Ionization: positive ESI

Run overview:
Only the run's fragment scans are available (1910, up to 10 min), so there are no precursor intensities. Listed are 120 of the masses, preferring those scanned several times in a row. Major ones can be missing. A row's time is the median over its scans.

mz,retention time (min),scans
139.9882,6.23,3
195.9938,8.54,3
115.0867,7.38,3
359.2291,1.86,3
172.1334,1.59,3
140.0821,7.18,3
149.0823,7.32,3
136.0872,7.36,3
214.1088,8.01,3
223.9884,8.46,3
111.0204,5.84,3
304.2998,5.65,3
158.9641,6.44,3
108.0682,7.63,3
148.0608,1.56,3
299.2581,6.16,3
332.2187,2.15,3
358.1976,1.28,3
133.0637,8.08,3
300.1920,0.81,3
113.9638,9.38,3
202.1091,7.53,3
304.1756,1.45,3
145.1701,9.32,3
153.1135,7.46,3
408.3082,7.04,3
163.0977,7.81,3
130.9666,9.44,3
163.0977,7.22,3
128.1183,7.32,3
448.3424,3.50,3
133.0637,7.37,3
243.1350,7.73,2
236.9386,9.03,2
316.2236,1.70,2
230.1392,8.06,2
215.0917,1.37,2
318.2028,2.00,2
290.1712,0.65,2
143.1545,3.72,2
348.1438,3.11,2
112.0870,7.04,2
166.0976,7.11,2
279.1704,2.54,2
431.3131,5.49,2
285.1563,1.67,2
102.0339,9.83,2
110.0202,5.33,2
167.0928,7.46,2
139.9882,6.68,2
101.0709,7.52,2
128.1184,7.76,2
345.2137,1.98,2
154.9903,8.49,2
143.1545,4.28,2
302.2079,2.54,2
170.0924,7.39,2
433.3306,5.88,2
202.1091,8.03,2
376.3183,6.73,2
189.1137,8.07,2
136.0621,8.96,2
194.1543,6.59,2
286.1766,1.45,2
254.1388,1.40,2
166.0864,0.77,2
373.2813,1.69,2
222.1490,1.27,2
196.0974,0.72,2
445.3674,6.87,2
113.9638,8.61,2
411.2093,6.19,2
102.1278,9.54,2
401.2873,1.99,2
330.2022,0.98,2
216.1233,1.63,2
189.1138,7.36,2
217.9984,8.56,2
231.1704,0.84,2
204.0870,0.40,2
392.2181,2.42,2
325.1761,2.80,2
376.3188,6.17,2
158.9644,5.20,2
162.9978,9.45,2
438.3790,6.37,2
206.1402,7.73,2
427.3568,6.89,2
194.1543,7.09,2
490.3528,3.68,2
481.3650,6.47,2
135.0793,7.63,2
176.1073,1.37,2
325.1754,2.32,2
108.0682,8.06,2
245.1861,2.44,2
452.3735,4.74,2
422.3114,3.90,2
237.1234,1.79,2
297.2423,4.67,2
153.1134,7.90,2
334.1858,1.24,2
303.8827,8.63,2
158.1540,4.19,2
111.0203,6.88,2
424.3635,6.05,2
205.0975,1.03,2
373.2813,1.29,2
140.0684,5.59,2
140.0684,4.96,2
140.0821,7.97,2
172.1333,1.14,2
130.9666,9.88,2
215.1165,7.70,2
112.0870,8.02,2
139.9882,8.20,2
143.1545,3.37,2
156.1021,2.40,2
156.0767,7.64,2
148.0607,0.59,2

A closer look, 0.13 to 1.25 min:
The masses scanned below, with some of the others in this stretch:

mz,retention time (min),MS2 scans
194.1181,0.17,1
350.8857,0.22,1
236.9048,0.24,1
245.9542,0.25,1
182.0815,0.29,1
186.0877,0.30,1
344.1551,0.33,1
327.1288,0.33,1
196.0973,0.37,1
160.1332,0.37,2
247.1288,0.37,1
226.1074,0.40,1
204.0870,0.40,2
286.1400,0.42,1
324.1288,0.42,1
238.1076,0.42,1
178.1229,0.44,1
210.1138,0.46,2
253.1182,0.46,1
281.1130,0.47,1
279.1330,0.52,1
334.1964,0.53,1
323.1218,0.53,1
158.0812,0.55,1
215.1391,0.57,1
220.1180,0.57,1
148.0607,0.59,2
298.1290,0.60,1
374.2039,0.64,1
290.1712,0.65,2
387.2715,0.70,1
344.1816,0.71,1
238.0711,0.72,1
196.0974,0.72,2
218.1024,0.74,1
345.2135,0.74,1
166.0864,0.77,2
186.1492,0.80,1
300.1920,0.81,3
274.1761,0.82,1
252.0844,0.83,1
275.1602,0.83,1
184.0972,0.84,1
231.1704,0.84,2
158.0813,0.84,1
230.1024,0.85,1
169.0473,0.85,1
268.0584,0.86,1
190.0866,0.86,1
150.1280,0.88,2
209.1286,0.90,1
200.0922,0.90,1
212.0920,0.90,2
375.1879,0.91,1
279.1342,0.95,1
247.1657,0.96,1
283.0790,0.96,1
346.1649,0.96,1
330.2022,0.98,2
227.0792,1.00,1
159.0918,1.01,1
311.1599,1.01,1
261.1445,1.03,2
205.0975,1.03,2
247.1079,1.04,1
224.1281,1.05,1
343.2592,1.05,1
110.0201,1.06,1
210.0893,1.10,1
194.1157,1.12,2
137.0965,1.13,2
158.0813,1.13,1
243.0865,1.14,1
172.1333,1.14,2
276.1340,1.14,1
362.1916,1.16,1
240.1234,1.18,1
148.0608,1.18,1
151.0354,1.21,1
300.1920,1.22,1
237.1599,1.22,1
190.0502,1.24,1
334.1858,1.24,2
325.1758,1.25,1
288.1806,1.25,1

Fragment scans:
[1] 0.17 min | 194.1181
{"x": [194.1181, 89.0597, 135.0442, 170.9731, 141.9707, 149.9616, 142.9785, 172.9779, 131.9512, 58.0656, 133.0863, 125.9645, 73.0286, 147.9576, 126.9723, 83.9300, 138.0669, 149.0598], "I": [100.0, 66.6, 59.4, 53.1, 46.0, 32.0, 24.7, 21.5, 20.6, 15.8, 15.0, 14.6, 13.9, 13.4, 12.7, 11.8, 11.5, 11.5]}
Tentative composition C11H16NO2+. This scan alone may not settle the call.

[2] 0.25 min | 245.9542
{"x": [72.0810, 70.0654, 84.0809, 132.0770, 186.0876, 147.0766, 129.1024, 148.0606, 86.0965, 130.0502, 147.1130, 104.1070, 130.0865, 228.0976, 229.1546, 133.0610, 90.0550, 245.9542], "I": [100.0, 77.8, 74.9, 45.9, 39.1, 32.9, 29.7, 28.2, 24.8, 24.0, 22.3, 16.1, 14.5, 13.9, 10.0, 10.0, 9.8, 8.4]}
No annotation.

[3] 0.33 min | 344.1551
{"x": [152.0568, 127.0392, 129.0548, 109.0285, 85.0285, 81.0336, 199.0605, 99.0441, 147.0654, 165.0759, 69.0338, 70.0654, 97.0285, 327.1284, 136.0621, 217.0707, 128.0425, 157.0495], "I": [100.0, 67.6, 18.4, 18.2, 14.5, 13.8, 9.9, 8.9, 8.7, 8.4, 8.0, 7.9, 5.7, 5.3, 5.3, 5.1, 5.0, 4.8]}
Peaks explained: 199.0605 C9H11O5+, 129.0548 C6H9O3+, 127.0392 C6H7O3+, 109.0285 C6H5O2+, 85.0285 C4H5O2+, 81.0336 C5H5O+. C12H26NO10+; most likely C12H22O10 as [M+NH4]+. No structure assigned. Estimated probability 0.93.

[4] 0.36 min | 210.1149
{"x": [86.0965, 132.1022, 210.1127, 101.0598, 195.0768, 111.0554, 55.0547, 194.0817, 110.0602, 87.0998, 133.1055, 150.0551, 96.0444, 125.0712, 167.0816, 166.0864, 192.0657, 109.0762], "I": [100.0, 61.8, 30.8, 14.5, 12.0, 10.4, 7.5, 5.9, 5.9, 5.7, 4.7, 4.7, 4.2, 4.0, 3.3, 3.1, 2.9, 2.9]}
Small ions: 132.1022 C6H14NO2+, 86.0965 C5H12N+, 55.0547 C4H7+. Commonly read as 86.0965 (leucine or isoleucine immonium), though other structures fit.

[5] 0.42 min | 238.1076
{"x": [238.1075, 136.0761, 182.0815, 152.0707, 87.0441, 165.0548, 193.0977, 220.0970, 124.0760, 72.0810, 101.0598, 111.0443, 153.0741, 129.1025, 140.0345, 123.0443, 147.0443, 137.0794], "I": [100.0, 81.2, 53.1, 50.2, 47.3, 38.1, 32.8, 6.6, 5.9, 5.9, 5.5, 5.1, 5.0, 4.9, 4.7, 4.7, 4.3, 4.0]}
[M+H]+ of C12H15NO4; best candidate, uncertain: 3-(4-hydroxyphenyl)-2-(propanoylamino)propanoic acid, CCC(=O)NC(Cc1ccc(O)cc1)C(=O)O. Estimated probability 0.53.
Ranked candidates for C12H15NO4 [M+H]+: 3-(4-hydroxyphenyl)-2-(propanoylamino)propanoic acid, CCC(=O)NC(Cc1ccc(O)cc1)C(=O)O (53%) | not listed (47%)

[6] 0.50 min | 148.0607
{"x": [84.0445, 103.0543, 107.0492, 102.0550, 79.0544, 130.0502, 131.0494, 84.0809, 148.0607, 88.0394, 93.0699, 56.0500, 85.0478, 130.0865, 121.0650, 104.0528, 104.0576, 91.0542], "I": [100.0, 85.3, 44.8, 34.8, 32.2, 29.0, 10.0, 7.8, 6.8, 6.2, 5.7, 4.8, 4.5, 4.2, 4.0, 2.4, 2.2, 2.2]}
[M+H]+ of C5H9NO4, probably glutamic acid, NC(CCC(=O)O)C(=O)O.

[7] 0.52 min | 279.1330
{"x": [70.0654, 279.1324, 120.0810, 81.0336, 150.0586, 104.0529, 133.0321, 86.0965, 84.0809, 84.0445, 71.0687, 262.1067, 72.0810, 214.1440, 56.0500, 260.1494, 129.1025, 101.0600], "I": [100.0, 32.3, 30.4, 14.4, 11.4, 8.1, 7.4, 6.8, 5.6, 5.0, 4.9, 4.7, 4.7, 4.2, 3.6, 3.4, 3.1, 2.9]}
[M+H]+ of C14H18N2O4; a weak lead is prolyltyrosine, O=C(O)C(Cc1ccc(O)cc1)NC(=O)C1CCCN1 or something close to it. Estimated probability 0.64.

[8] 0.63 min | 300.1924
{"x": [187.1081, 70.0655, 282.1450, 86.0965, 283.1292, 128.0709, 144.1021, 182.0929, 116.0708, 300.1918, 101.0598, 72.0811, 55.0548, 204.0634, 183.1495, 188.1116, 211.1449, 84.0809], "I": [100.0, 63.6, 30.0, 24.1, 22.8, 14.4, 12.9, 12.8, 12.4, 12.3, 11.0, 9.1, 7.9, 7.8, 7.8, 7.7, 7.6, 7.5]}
C14H26N3O4+; most likely C14H25N3O4 as [M+H]+. No structure assigned. Estimated probability 0.92.
Ranked candidates for C14H25N3O4 [M+H]+: Ile-Pro-Ala, CCC(C)C(N)C(=O)N1CCCC1C(=O)NC(C)C(=O)O (16%) | Leu-Pro-Ala, CC(C)CC(N)C(=O)N1CCCC1C(=O)NC(C)C(=O)O (11%) | not listed (73%)

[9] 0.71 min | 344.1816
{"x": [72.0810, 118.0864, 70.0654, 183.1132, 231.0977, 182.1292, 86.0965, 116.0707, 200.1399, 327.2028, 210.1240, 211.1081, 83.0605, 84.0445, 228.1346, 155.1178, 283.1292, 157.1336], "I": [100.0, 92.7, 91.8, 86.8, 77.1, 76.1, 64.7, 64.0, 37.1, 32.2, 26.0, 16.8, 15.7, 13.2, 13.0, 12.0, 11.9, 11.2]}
Peaks explained: 118.0864 C5H12NO2+, 72.0810 C4H10N+, 70.0654 C4H8N+. [M+H]+ of C15H25N3O6; a weak lead is Leu-Asp-Pro, CC(C)CC(N)C(=O)NC(CC(=O)O)C(=O)N1CCCC1C(=O)O or something close to it. Estimated probability 0.51.
Ranked candidates for C15H25N3O6 [M+H]+: Leu-Asp-Pro, CC(C)CC(N)C(=O)NC(CC(=O)O)C(=O)N1CCCC1C(=O)O (16%) | Ile-Asp-Pro, CCC(C)C(N)C(=O)NC(CC(=O)O)C(=O)N1CCCC1C(=O)O (6%) | not listed (78%)

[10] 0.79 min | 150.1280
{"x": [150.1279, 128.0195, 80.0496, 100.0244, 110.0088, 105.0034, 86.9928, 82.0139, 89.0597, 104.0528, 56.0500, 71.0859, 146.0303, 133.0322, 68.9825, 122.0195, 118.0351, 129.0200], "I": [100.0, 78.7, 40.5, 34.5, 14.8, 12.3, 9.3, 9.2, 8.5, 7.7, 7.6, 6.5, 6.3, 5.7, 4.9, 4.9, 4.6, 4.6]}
Tentative composition C10H16N+. This spectrum alone may not be enough to confirm it.

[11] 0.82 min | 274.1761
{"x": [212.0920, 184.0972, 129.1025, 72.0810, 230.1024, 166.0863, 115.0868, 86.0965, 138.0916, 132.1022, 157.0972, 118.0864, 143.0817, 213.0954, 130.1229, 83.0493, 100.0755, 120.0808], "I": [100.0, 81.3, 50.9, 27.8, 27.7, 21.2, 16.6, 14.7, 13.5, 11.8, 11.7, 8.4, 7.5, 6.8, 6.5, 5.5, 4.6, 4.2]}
Tentative composition C12H24N3O4+. This scan alone may not settle the call. Estimated probability 0.81.
Ranked candidates for C12H23N3O4 [M+H]+: Ala-Ala-Leu, CC(C)CC(NC(=O)C(C)NC(=O)C(C)N)C(=O)O (4%) | Gly-Val-Val, CC(C)C(NC(=O)C(NC(=O)CN)C(C)C)C(=O)O (4%) | Ala-Ala-Ile, CCC(C)C(NC(=O)C(C)NC(=O)C(C)N)C(=O)O (3%) | not listed (89%)

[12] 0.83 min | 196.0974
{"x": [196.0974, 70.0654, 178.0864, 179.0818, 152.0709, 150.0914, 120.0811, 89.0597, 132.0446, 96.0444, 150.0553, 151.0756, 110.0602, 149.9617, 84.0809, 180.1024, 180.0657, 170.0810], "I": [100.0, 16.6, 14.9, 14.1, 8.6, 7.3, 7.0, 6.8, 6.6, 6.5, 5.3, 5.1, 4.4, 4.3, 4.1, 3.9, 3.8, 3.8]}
C10H14NO3+; most likely C10H13NO3 as [M+H]+. No structure assigned. Estimated probability 0.80.

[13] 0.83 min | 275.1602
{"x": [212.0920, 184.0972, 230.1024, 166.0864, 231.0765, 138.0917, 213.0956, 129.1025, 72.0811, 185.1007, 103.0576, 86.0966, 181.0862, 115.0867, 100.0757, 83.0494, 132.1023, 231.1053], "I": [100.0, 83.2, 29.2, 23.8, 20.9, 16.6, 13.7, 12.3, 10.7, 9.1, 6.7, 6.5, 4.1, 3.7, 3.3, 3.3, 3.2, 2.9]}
Peaks explained: 230.1024 C10H16NO5+, 212.0920 C10H14NO4+, 184.0972 C9H14NO3+. Tentative composition C12H23N2O5+. Estimated probability 0.86.

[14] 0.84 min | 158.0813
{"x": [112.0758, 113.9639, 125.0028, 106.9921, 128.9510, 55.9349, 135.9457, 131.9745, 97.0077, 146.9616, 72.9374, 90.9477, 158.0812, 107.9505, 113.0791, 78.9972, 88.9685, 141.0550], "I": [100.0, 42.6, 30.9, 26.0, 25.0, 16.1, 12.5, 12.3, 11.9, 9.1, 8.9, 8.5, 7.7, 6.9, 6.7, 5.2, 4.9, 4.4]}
Fragments: 141.0550 C7H9O3+, 112.0758 C6H10NO+. C7H12NO3+; most likely C7H11NO3 as [M+H]+. No structure assigned. Some main peaks are unassigned, so the spectrum may be mixed.

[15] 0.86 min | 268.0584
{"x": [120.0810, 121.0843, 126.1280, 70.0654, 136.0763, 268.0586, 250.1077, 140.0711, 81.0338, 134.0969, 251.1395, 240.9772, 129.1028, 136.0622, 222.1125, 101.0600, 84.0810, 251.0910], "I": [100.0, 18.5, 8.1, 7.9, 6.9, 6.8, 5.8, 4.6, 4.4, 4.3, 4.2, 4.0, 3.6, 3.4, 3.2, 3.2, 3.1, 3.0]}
Ranked ion formulas (unconfirmed): C8H15NO7P+ 0.33. Small ions: 70.0654 C4H8N+.

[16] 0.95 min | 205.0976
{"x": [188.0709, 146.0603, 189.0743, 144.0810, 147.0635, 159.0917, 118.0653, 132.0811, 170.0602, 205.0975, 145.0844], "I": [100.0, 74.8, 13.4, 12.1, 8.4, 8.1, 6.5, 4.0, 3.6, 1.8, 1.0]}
Neutral formula C11H12N2O2 ([M+H]+); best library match Tryptophan, SMILES NC(Cc1c[nH]c2ccccc12)C(=O)O. The spectrum does not separate it from O=C(O)CNCc1c[nH]c2ccccc12.

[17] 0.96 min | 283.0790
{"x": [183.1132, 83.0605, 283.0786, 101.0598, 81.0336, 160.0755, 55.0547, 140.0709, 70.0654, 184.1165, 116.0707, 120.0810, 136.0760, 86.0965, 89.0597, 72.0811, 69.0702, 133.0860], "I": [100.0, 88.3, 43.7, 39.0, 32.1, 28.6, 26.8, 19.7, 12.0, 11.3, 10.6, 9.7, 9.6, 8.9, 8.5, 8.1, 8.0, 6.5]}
Small ions: 140.0709 C7H10NO2+, 101.0598 C5H9O2+, 83.0605 C4H7N2+, 81.0336 C5H5O+, 55.0547 C4H7+.

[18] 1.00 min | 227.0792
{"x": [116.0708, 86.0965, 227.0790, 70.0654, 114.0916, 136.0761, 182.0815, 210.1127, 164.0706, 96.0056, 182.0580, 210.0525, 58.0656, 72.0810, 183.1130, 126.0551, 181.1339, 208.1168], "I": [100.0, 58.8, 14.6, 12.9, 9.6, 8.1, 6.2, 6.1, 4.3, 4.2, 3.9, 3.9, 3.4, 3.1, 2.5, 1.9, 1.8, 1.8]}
Elutes with scan 16, and the two masses fit one molecule, C11H12N2O2, as [M+H]+ there and [M+Na]+ here. [M+Na]+ of C11H12N2O2; best candidate, uncertain: Tryptophan, NC(Cc1c[nH]c2ccccc12)C(=O)O. Estimated probability 0.57.
Ranked candidates for C11H12N2O2 [M+Na]+: Tryptophan, NC(Cc1c[nH]c2ccccc12)C(=O)O (57%) | not listed (43%)

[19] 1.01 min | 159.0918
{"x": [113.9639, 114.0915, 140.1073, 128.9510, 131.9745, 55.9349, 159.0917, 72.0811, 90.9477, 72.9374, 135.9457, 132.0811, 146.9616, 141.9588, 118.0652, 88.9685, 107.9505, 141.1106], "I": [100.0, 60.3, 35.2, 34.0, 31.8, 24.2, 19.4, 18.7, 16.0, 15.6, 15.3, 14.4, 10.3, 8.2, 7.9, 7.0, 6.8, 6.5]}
Tentative composition C10H11N2+. Some main peaks are unassigned, so the spectrum may be mixed.

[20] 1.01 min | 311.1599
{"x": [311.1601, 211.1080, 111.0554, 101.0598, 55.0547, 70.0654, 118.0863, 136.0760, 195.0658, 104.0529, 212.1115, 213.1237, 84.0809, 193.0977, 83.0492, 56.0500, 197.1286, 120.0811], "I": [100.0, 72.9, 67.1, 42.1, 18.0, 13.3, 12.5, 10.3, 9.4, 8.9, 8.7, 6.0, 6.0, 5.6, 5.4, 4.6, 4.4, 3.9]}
Ranked ion formulas (unconfirmed): C15H23N2O5+ 0.89. If right, neutral C15H22N2O5, [M+H]+. Under C15H23N2O5+: fragments: 211.1080 C10H15N2O3+, 118.0863 C5H12NO2+, 111.0554 C5H7N2O+, 101.0598 C5H9O2+, 70.0654 C4H8N+, 55.0547 C4H7+.

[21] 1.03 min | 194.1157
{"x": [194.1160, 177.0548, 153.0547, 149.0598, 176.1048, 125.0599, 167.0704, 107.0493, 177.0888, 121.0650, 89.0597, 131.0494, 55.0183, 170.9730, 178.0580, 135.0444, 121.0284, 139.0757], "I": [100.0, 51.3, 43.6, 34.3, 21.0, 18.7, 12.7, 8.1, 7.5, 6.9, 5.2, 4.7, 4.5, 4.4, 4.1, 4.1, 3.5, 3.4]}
The ion is C9H17NNaO2+. This scan alone may not settle the call. Some main peaks are unassigned, so the spectrum may be mixed.

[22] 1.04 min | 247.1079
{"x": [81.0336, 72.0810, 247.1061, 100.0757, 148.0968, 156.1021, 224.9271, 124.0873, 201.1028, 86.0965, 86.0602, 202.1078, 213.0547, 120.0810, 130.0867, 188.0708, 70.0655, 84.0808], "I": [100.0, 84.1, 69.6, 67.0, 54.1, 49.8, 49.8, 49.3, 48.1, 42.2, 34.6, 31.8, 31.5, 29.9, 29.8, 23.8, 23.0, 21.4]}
Fragments: 201.1028 C12H13N2O+, 120.0810 C8H10N+, 100.0757 C5H10NO+, 86.0602 C4H8NO+, 81.0336 C5H5O+, 72.0810 C4H10N+. [M+H]+ of C13H14N2O3; best candidate, uncertain: N-Acetyltryptophan, CC(=O)NC(Cc1c[nH]c2ccccc12)C(=O)O. Estimated probability 0.63.
Ranked candidates for C13H14N2O3 [M+H]+: N-Acetyltryptophan, CC(=O)NC(Cc1c[nH]c2ccccc12)C(=O)O (63%) | not listed (37%)

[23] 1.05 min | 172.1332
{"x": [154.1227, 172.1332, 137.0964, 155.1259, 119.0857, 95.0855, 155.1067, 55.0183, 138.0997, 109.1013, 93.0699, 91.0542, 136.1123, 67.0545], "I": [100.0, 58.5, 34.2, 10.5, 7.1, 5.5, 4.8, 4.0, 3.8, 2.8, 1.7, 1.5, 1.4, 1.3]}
Losses: H2O (water) to 154.1227. Putatively gabapentin (C9H17NO2, [M+H]+): C1CCC(CN)(CC(=O)O)CC1

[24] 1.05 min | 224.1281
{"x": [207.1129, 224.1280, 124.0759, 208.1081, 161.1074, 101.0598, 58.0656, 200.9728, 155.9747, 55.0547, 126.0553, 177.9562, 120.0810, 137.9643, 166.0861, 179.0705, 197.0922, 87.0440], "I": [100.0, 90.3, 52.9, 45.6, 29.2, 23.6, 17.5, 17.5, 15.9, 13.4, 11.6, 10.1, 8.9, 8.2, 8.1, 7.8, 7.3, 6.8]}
Peaks explained: 124.0759 C7H10NO+, 101.0598 C5H9O2+, 58.0656 C3H8N+, 55.0547 C4H7+. The ion is C12H18NO3+.

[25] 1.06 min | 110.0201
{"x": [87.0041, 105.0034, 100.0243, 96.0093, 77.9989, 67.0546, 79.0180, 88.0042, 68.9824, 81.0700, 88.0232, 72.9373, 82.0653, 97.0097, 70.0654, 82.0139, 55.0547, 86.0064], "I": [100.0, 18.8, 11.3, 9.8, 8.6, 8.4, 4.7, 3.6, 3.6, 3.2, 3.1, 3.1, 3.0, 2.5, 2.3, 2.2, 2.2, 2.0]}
Likely inorganic or metal-containing ion. Estimated probability 0.91.

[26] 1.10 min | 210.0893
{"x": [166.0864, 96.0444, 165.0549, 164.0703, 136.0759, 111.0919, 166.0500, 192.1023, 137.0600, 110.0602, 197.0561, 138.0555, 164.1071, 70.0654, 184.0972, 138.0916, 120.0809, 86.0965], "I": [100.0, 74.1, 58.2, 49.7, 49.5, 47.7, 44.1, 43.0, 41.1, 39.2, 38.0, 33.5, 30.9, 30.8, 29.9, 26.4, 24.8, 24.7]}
Appears at about the same time as scan 23, and the two masses fit one molecule, C9H17NO2, as [M+H]+ there and [M+K]+ here. So this ion is probably C9H17KNO2+.

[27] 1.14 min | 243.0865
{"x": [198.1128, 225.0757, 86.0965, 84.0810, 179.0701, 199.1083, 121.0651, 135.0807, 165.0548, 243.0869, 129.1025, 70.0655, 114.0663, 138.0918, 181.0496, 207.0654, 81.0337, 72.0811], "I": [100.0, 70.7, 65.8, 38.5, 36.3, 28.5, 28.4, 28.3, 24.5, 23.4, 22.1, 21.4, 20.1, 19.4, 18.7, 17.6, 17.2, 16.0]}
Precursor loses H2O to 225.0757, 2 H2O to 207.0654, CH2O2 + H2O to 179.0701, C6H10O5 to 81.0337. Small ions: 135.0807 C9H11O+, 121.0651 C8H9O+, 114.0663 C4H8N3O+, 84.0810 C5H10N+, 70.0655 C4H8N+. Commonly read as 84.0810 (lysine or pipecolate immonium), 70.0655 (proline immonium), though other structures fit.

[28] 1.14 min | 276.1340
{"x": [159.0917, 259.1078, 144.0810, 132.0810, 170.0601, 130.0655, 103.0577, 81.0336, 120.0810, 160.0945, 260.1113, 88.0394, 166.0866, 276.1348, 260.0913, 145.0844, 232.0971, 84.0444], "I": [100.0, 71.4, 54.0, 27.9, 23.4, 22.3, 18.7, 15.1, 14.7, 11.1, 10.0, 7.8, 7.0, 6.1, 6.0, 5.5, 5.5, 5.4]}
[M+H]+ of C14H17N3O3; probably tryptophylalanine, CC(NC(=O)C(N)Cc1c[nH]c2ccccc12)C(=O)O or a near isomer. Estimated probability 0.73. Class: Carboxylic acids and derivatives.

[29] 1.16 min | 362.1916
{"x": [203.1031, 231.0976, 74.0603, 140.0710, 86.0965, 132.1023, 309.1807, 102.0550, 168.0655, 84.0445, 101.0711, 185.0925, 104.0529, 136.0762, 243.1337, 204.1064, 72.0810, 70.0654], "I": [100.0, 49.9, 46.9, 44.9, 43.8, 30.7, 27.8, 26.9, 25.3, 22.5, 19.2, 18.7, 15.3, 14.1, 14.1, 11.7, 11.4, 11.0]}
Assigned ions: 231.0976 C9H15N2O5+, 203.1031 C8H15N2O4+, 140.0710 C7H10NO2+, 132.1023 C6H14NO2+, 86.0965 C5H12N+, 74.0603 C3H8NO+. C15H28N3O7+; most likely C15H27N3O7 as [M+H]+. No structure assigned. Estimated probability 0.96.
Ranked candidates for C15H27N3O7 [M+H]+: Thr-Glu-Leu, CC(C)CC(NC(=O)C(CCC(=O)O)NC(=O)C(N)C(C)O)C(=O)O (25%) | Thr-Glu-Ile, CCC(C)C(NC(=O)C(CCC(=O)O)NC(=O)C(N)C(C)O)C(=O)O (9%) | not listed (66%)

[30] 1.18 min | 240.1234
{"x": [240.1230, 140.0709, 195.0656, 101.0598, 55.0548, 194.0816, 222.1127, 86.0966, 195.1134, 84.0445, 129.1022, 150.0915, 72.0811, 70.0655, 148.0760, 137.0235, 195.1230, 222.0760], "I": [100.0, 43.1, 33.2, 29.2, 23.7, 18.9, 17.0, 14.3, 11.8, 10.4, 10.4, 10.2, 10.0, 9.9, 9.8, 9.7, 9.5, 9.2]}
Fragments: 195.0656 C10H11O4+, 140.0709 C7H10NO2+, 101.0598 C5H9O2+. Tentative composition C12H18NO4+. Estimated probability 0.57.

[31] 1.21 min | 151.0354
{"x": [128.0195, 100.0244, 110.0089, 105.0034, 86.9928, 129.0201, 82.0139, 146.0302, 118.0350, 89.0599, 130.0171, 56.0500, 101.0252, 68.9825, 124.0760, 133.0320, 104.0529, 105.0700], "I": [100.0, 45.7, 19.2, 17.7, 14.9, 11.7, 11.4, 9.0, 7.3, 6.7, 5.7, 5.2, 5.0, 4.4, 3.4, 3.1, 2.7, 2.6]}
Probably not a sample metabolite as such: magnesium adduct ion, MgC5H7N2O2+. Estimated probability 0.79.

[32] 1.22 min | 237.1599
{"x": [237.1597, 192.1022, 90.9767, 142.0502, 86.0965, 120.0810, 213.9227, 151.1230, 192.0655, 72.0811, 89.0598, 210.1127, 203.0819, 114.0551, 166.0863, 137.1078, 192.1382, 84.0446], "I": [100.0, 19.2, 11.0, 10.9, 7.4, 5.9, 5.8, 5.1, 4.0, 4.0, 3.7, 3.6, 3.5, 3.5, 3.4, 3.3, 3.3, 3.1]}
Tentative composition C13H21N2O2+. This scan alone may not settle the call. Estimated probability 0.81.

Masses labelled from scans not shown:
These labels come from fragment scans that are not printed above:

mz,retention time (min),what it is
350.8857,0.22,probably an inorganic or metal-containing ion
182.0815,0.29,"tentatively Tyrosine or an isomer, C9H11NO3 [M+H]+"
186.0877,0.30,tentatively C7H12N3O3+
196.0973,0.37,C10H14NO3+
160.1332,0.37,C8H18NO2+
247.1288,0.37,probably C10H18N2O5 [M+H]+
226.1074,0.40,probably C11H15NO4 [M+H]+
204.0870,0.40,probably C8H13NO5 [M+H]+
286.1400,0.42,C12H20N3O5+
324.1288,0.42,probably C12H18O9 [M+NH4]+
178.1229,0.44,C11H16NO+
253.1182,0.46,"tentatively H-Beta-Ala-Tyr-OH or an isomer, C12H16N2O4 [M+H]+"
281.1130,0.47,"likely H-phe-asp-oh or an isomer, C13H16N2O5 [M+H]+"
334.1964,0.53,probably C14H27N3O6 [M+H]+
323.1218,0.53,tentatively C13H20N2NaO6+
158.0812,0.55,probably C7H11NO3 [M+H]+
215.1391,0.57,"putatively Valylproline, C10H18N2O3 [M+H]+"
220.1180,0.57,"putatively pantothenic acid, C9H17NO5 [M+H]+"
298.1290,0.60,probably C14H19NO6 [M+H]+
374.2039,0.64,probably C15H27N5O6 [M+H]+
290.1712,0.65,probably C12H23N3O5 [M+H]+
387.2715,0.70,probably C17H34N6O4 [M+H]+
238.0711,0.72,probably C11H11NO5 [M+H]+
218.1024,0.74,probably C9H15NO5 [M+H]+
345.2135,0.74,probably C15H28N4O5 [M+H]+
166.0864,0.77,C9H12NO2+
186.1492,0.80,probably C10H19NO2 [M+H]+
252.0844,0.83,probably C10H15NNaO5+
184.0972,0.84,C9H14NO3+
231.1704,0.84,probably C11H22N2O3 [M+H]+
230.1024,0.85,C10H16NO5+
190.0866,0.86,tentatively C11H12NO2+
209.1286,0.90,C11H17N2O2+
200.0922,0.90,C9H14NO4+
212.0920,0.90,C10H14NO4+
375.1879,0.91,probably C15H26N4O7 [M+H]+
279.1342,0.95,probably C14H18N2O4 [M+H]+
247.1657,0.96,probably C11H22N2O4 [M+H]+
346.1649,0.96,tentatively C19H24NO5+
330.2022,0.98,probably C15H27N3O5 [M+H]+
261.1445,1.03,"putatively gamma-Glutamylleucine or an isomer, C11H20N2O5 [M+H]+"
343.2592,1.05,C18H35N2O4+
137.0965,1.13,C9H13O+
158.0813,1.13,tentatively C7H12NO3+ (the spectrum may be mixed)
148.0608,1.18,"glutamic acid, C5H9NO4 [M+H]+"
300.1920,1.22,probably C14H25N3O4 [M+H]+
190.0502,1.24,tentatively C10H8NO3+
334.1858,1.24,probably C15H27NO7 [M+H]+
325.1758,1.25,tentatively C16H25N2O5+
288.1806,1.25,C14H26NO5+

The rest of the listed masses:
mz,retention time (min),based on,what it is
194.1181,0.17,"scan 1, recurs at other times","tentatively C11H16NO2+ (perhaps background, or a peak's tail)"
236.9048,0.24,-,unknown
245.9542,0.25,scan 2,unknown
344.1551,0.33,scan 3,probably C12H22O10 [M+NH4]+
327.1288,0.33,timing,probably [M+H]+ of the molecule that gives 344.1551 (C12H22O10)
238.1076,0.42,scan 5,"tentatively 3-(4-hydroxyphenyl)-2-(propanoylamino)propanoic acid, C12H15NO4 [M+H]+"
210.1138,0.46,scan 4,unknown
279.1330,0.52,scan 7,"tentatively prolyltyrosine or an isomer, C14H18N2O4 [M+H]+"
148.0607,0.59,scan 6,"likely glutamic acid, C5H9NO4 [M+H]+"
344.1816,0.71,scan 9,"tentatively Leu-Asp-Pro or an isomer, C15H25N3O6 [M+H]+"
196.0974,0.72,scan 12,probably C10H13NO3 [M+H]+
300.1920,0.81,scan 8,probably C14H25N3O4 [M+H]+
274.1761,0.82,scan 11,tentatively C12H24N3O4+
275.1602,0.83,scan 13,tentatively C12H23N2O5+
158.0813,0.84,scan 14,probably C7H11NO3 [M+H]+ (the spectrum may be mixed)
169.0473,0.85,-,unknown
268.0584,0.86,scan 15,unknown
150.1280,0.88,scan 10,tentatively C10H16N+
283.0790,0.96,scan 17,unknown
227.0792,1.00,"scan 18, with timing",probably [M+Na]+ of the molecule that gives 205.0975 (putatively Tryptophan or an isomer)
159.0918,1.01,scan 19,tentatively C10H11N2+ (the spectrum may be mixed)
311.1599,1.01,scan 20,unknown
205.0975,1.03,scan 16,"putatively Tryptophan or an isomer, C11H12N2O2 [M+H]+"
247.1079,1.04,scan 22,"tentatively N-Acetyltryptophan, C13H14N2O3 [M+H]+"
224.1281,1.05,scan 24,probably C12H18NO3+
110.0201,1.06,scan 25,probably an inorganic or metal-containing ion
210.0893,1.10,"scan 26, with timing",probably [M+K]+ of the molecule that gives 172.1333 (putatively gabapentin)
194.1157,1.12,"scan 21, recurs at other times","probably C9H17NNaO2+ (the spectrum may be mixed) (perhaps background, or a peak's tail)"
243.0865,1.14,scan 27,unknown
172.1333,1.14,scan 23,"putatively gabapentin, C9H17NO2 [M+H]+"
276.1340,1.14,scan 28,"likely tryptophylalanine or an isomer, C14H17N3O3 [M+H]+"
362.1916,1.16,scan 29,probably C15H27N3O7 [M+H]+
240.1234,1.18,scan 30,tentatively C12H18NO4+
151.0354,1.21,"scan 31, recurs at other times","probably a magnesium adduct ion (perhaps background, or a peak's tail)"
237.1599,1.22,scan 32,tentatively C13H21N2O2+

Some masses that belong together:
- At 0.33 min, 2 masses probably come from one molecule, C12H22O10: 344.1551 [M+NH4]+ and 327.1288 [M+H]+.
- At 1.03 min, 2 masses probably come from one molecule, putatively Tryptophan or an isomer (C11H12N2O2): 205.0975 [M+H]+ and 227.0792 [M+Na]+.
- At 1.14 min, 2 masses probably come from one molecule, putatively gabapentin (C9H17NO2): 172.1333 [M+H]+ and 210.0893 [M+K]+.